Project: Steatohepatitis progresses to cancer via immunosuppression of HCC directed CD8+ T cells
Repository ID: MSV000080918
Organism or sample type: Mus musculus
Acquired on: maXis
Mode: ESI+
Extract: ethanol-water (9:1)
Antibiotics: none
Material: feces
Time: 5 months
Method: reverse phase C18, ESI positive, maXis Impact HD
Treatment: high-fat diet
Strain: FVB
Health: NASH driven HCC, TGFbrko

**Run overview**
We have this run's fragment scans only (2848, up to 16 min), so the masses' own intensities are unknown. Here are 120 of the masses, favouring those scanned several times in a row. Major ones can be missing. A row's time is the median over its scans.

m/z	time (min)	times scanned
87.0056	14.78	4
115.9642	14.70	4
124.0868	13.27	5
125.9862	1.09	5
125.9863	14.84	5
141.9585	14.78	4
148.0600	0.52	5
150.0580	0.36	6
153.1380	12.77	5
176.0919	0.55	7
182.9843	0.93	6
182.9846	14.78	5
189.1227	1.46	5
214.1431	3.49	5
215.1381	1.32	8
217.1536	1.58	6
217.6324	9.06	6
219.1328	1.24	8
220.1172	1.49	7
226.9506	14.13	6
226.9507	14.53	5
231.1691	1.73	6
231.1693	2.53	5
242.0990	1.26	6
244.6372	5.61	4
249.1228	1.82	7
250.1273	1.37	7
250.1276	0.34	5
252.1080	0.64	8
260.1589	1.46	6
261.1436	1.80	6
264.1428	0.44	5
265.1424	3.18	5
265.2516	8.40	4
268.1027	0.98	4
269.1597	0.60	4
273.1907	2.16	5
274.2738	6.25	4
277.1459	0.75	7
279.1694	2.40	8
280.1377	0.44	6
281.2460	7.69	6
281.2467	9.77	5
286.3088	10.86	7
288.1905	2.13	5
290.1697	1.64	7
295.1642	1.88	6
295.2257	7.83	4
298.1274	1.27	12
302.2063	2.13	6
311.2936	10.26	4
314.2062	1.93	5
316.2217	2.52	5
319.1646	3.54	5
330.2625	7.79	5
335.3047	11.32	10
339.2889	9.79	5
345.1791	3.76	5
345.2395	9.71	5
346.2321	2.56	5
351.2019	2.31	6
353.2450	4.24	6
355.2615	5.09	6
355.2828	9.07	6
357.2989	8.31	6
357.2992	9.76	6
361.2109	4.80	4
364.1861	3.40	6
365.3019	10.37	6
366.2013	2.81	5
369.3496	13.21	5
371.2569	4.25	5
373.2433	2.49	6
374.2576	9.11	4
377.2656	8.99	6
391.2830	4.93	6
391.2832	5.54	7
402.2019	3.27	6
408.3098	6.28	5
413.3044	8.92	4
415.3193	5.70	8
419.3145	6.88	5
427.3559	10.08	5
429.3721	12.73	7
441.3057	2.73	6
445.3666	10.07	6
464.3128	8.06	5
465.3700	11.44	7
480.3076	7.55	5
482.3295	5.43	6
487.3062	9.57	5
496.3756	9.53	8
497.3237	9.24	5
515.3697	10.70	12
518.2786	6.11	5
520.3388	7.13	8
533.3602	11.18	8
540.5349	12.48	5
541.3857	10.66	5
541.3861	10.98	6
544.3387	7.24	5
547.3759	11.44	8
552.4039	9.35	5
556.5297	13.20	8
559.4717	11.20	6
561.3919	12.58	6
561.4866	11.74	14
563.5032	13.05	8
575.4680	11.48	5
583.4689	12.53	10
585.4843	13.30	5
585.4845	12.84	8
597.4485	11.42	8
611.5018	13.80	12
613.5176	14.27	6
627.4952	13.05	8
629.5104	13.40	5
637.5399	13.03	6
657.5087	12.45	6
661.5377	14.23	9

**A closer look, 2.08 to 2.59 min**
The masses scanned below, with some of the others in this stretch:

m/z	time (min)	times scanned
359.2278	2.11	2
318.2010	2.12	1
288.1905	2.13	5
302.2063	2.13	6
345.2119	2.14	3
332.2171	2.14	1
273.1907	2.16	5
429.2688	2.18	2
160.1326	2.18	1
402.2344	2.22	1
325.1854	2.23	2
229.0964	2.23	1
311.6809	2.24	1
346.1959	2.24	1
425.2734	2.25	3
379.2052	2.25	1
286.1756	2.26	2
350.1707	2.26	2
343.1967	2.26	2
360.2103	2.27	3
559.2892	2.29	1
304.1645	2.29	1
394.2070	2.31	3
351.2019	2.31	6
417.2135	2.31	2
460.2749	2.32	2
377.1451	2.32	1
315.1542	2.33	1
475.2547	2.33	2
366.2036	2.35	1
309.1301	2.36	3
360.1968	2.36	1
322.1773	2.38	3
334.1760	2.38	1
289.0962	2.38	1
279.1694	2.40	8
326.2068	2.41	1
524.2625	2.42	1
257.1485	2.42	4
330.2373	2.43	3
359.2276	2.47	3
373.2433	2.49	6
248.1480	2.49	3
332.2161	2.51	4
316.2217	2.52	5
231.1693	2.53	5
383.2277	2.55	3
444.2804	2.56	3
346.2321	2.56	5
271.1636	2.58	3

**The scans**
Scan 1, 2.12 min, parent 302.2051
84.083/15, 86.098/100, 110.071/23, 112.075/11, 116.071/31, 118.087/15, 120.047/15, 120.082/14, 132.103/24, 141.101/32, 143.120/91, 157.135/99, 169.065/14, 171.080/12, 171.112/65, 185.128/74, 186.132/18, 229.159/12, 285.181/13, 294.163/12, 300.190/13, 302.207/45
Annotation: Tentative composition C14H28N3O4+. This scan alone may not settle the call.

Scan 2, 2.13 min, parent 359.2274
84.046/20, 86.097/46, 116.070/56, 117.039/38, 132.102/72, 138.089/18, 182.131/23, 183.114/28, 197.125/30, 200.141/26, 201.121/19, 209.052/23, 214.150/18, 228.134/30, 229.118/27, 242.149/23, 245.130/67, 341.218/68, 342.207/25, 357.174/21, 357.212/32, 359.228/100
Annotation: Neutral losses: H2O to 341.218. Assigned ions: 341.218 C16H29N4O4+, 132.102 C6H14NO2+. Tentative composition C16H31N4O5+.
Ranked candidates for C16H30N4O5 [M+H]+: Val-Gln-Ile, CCC(C)C(NC(=O)C(CCC(N)=O)NC(=O)C(N)C(C)C)C(=O)O (0.15); Leu-Asn-Ile, CCC(C)C(NC(=O)C(CC(N)=O)NC(=O)C(N)CC(C)C)C(=O)O (0.10); Val-Gln-Leu, CC(C)CC(NC(=O)C(CCC(N)=O)NC(=O)C(N)C(C)C)C(=O)O (0.05); other (0.70)

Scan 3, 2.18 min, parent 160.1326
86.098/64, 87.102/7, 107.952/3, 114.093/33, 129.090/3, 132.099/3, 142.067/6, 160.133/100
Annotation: The ion is C8H18NO2+. This scan alone may not settle the call.

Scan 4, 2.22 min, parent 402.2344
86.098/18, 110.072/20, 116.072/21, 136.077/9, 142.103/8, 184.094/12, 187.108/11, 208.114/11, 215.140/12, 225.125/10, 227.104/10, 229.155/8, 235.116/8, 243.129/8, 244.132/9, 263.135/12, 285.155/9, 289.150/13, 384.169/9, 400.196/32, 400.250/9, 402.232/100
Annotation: Fragments with one fitting formula: 136.077 C8H10NO+.

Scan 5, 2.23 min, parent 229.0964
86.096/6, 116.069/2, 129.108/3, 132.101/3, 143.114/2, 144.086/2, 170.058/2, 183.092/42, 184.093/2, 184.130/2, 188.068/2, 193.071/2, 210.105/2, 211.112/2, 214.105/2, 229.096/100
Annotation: Neutral losses: CH2O2 to 183.092. Fragments: 183.092 C12H11N2+, 170.058 C11H8NO+. Likely formula C13H12N2O2 ([M+H]+, ion C13H13N2O2+).

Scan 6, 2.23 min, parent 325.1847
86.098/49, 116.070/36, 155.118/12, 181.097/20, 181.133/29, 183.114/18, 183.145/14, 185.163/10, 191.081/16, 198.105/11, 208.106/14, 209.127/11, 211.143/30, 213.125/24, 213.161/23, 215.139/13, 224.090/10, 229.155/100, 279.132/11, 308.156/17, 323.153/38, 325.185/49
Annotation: Fragments with one fitting formula: 116.070 C5H10NO2+, 86.098 C5H12N+.

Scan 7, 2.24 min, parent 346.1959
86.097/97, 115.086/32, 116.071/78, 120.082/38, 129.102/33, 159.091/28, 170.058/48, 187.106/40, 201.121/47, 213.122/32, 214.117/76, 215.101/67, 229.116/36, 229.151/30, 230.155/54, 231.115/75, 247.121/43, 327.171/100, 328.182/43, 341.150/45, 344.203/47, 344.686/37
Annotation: Fragments with one fitting formula: 120.082 C8H10N+, 116.071 C5H10NO2+, 115.086 C5H11N2O+, 86.097 C5H12N+.

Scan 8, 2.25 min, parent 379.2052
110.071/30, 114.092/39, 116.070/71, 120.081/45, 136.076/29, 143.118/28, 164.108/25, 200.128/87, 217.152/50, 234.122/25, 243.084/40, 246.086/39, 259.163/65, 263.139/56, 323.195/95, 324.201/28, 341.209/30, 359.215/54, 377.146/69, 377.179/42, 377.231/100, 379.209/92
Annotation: Neutral losses: C6H10O5 to 217.152. Tentative composition C19H28N3O5+. What was isolated is the M+1 isotope of that ion.

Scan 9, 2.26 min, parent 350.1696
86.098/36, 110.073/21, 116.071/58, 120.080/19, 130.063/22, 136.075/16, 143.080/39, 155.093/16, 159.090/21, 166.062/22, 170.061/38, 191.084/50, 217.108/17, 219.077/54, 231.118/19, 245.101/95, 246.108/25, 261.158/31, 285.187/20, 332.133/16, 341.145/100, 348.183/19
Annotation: Fragments with one fitting formula: 116.071 C5H10NO2+.

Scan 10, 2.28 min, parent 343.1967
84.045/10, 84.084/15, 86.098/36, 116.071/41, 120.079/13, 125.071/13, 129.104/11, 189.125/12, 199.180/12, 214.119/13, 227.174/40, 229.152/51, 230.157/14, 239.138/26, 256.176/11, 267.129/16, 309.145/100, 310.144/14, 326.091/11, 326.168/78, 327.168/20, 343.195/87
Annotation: Assigned ions: 326.168 C15H24N3O5+, 239.138 C12H19N2O3+, 227.174 C12H23N2O2+, 116.071 C5H10NO2+. Likely formula C15H26N4O5 ([M+H]+, ion C15H27N4O5+).

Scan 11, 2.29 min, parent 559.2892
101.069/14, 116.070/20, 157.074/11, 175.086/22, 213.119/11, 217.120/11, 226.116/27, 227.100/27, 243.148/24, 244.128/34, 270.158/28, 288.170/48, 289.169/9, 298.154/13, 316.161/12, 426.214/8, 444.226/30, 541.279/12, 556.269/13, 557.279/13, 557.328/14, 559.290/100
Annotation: Neutral losses: H2O to 541.279. Fragments with one fitting formula: 116.070 C5H10NO2+.

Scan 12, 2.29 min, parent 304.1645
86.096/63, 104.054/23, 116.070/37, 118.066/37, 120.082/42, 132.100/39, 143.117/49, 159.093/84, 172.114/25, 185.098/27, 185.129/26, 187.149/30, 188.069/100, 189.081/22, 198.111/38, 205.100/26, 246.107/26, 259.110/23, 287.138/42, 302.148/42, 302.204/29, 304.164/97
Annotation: Neutral losses: NH3 to 287.138. Assigned product ions: 188.069 C11H10NO2+, 86.096 C5H12N+. Likely formula C16H21N3O3 ([M+H]+, ion C16H22N3O3+).
Ranked candidates for C16H21N3O3 [M+H]+: 2-(2-aminopentanoylamino)-3-(1H-indol-3-yl)propanoic acid, CCCC(N)C(=O)NC(Cc1c[nH]c2ccccc12)C(=O)O (0.14); Val-trp, CC(C)C(N)C(=O)NC(Cc1c[nH]c2ccccc12)C(=O)O (0.12); other (0.74)

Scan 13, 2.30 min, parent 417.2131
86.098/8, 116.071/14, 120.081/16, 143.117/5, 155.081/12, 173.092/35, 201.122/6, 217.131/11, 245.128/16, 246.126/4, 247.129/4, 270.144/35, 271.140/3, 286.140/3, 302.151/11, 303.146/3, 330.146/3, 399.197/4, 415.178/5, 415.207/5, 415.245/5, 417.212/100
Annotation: [M+H]+ of C21H28N4O5; probably NC(Cc1ccccc1)C(=O)N1CCCC1C(=O)NCC(=O)N1CCCC1C(=O)O or a near isomer. Class: Polypeptides.

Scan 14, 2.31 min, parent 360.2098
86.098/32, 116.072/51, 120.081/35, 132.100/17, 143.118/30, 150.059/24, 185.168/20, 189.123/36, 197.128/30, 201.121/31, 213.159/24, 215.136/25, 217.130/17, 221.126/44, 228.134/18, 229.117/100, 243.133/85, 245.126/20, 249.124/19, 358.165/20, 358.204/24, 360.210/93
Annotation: Assigned product ions: 243.133 C11H19N2O4+, 229.117 C10H17N2O4+, 189.123 C8H17N2O3+, 120.081 C8H10N+. Likely formula C16H29N3O6 ([M+H]+, ion C16H30N3O6+).

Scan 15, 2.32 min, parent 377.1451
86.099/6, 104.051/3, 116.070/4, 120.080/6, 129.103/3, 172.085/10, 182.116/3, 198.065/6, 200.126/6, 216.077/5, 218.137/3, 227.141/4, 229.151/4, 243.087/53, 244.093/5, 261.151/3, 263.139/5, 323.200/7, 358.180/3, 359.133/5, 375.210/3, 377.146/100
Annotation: Fragments: 263.139 C14H19N2O3+, 198.065 C11H8N3O+, 120.080 C8H10N+. [M+H]+ of C17H20N4O6; best candidate, uncertain: Riboflavin, Cc1cc2nc3c(=O)[nH]c(=O)nc-3n(CC(O)C(O)C(O)CO)c2cc1C.
Ranked candidates for C17H20N4O6 [M+H]+: Riboflavin, Cc1cc2nc3c(=O)[nH]c(=O)nc-3n(CC(O)C(O)C(O)CO)c2cc1C (0.63); Cc1cc2nc(-c3nnco3)c(=O)n(CC(O)C(O)C(O)CO)c2cc1C (0.10); Cc1cccc2c1nc1c(=O)n(C)c(=O)nc-1n2CC(O)C(O)C(O)CO (0.07); Cc1cc2nc3[nH]c(=O)n(CC(O)C(O)C(O)CO)c(=O)c3nc2cc1C (0.06); Cc1cc2nc3c(=O)[nH]c(=O)[nH]c3nc2cc1CCC(O)C(O)C(O)CO (0.04); other (0.10)

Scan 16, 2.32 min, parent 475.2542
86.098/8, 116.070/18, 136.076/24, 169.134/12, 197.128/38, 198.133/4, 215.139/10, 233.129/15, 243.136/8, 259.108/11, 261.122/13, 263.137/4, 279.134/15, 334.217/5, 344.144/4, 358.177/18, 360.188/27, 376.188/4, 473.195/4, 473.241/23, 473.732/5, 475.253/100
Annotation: Fragments: 360.188 C19H26N3O4+, 197.128 C10H17N2O2+. Likely formula C24H34N4O6 ([M+H]+, ion C24H35N4O6+).
Ranked candidates for C24H34N4O6 [M+H]+: CC(C)C(N)C(=O)N1CCCC1C(=O)NC(Cc1ccc(O)cc1)C(=O)N1CCCC1C(=O)O (in silico) (0.08); CC(C)C(NC(=O)C1CCCN1C(=O)C(N)Cc1ccc(O)cc1)C(=O)N1CCCC1C(=O)O (in silico) (0.04); CC(C)C(NC(=O)C1CCCN1)C(=O)NC(Cc1ccc(O)cc1)C(=O)N1CCCC1C(=O)O (in silico) (0.03); other (0.85)

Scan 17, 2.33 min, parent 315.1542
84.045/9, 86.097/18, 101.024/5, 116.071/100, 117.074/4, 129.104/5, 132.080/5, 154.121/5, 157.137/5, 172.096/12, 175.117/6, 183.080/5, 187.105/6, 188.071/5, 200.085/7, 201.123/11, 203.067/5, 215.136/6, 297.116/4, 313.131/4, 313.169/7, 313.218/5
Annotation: Fragments: 172.096 C8H14NO3+, 116.071 C5H10NO2+, 86.097 C5H12N+. Likely formula C14H22N2O6 ([M+H]+, ion C14H23N2O6+).
Ranked candidates for C14H22N2O6 [M+H]+: CC(C)C(NC(=O)CCC(=O)O)C(=O)N1CCCC1C(=O)O (in silico) (0.19); other (0.81)

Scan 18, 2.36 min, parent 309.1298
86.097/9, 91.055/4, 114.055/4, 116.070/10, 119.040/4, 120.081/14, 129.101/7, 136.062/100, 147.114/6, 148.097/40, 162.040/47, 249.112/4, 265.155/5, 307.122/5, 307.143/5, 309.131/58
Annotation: Peaks explained: 162.040 C6H4N5O+, 148.097 C6H14NO3+, 136.062 C5H6N5+, 120.081 C8H10N+, 116.070 C5H10NO2+, 86.097 C5H12N+. Likely formula C12H16N6O4 ([M+H]+, ion C12H17N6O4+).

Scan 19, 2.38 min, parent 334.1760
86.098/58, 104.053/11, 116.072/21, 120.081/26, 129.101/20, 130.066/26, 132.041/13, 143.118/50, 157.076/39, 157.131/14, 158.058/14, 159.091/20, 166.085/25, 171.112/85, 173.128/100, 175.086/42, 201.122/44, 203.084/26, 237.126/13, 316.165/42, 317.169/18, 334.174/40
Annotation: Neutral losses: H2O to 316.165. Likely formula C17H23N3O4 ([M+H]+, ion C17H24N3O4+). This scan alone may not settle the call.
Ranked candidates for C17H23N3O4 [M+H]+: Ala-Pro-Phe, CC(N)C(=O)N1CCCC1C(=O)NC(Cc1ccccc1)C(=O)O (0.10); Pro-Ala-Phe, CC(NC(=O)C1CCCN1)C(=O)NC(Cc1ccccc1)C(=O)O (0.04); Ala-Phe-Pro, CC(N)C(=O)NC(Cc1ccccc1)C(=O)N1CCCC1C(=O)O (0.04); CNCC(=O)N1CCCC1C(=O)NC(Cc1ccccc1)C(=O)O (in silico) (0.03); other (0.79)

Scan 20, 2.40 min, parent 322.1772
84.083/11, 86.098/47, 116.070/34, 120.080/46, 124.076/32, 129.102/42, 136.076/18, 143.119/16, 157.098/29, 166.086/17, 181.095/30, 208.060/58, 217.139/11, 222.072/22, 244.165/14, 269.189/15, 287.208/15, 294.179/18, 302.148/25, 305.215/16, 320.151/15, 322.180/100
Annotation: Fragments with one fitting formula: 120.080 C8H10N+, 116.070 C5H10NO2+.

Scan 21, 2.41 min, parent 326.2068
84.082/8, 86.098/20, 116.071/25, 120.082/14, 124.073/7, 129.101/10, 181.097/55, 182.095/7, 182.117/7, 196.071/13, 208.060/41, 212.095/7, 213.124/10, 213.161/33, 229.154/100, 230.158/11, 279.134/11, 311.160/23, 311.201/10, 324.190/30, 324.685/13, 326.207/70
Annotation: Assigned product ions: 229.154 C11H21N2O3+, 181.097 C9H13N2O2+. Likely formula C16H27N3O4 ([M+H]+, ion C16H28N3O4+).
Ranked candidates for C16H27N3O4 [M+H]+: Pro-Pro-Ile, CCC(C)C(NC(=O)C1CCCN1C(=O)C1CCCN1)C(=O)O (0.16); Pro-Pro-Leu, CC(C)CC(NC(=O)C1CCCN1C(=O)C1CCCN1)C(=O)O (0.03); other (0.81)

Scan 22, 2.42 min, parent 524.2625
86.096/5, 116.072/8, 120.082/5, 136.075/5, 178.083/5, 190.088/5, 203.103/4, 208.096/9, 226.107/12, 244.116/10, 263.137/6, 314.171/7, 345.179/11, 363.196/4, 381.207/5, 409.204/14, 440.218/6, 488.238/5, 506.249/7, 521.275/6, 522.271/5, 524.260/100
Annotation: Fragments with one fitting formula: 116.072 C5H10NO2+, 86.096 C5H12N+.

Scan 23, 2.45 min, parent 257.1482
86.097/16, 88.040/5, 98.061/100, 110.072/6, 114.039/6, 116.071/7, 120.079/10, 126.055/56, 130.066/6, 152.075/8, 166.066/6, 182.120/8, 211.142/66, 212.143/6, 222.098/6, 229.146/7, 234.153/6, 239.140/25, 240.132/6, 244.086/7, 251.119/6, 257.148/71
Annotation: Neutral losses: CH2O2 to 211.142. Assigned product ions: 126.055 C6H8NO2+, 98.061 C5H8NO+. Likely formula C12H20N2O4 ([M+H]+, ion C12H21N2O4+).
Ranked candidates for C12H20N2O4 [M+H]+: CCC(C)C(NC(=O)C1CCCN1C=O)C(=O)O (in silico) (0.09); CCC(C)C(NC(=O)CN1CCCC1=O)C(=O)O (0.07); CCC(C)C(NC(=O)C1CCC(=O)N1C)C(=O)O (0.05); CC(C)CC(NC(=O)C1CCCN1C=O)C(=O)O (in silico) (0.03); other (0.76)

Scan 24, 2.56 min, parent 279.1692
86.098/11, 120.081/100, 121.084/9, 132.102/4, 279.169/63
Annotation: Fragment formulas: 132.102 C6H14NO2+, 120.081 C8H10N+, 86.098 C5H12N+. Level 2: H-Phe-Leu-OH | C15H22N2O3 | [M+H]+ | CC(C)CC(NC(=O)C(N)Cc1ccccc1)C(=O)O Could also be Phenylalanylisoleucine (CCC(C)C(NC(=O)C(N)Cc1ccccc1)C(=O)O).

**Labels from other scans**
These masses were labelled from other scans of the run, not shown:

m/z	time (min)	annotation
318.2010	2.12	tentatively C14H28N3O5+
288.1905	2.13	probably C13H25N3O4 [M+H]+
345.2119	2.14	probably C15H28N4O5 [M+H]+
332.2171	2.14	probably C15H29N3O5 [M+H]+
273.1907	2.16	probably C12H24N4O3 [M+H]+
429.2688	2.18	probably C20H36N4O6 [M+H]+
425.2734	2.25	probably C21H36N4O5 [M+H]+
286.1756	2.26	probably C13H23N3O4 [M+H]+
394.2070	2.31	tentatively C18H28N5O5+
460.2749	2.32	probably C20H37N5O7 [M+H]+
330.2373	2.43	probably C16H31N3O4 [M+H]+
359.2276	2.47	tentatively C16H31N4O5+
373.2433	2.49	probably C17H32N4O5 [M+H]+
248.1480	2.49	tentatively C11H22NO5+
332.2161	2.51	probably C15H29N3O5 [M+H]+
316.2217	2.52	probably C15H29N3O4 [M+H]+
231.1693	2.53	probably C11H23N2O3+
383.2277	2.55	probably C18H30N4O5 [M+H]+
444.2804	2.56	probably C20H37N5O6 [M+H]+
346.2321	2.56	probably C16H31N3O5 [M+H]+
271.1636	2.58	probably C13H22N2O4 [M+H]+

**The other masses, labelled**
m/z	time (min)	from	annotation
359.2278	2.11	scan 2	tentatively C16H31N4O5+
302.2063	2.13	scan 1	tentatively C14H28N3O4+
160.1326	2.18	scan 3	probably C8H18NO2+
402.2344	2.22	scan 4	no label
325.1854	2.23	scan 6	no label
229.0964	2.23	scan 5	probably C13H12N2O2 [M+H]+
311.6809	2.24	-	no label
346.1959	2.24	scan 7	no label
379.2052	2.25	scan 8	perhaps an isotope peak of C19H28N3O5+
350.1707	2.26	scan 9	no label
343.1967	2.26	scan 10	probably C15H26N4O5 [M+H]+
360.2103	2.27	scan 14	probably C16H29N3O6 [M+H]+
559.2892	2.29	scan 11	no label
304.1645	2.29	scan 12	probably C16H21N3O3 [M+H]+
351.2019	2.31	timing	probably [M+NH4]+ of the molecule that gives 334.1760 (C17H23N3O4)
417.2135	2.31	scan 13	likely NC(Cc1ccccc1)C(=O)N1CCCC1C(=O)NCC(=O)N1CCCC1C(=O)O or an isomer, C21H28N4O5 [M+H]+
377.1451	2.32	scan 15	tentatively Riboflavin, C17H20N4O6 [M+H]+
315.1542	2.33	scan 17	probably C14H22N2O6 [M+H]+
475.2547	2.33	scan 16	probably C24H34N4O6 [M+H]+
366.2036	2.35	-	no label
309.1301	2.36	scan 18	probably C12H16N6O4 [M+H]+
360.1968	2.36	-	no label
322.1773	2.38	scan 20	no label
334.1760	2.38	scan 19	probably C17H23N3O4 [M+H]+
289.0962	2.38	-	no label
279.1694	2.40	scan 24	putatively H-Phe-Leu-OH or an isomer, C15H22N2O3 [M+H]+
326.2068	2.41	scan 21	probably C16H27N3O4 [M+H]+
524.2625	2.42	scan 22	no label
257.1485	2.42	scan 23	probably C12H20N2O4 [M+H]+

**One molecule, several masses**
- At 2.38 min, 2 masses probably come from one molecule, C17H23N3O4: 334.1760 [M+H]+ and 351.2019 [M+NH4]+.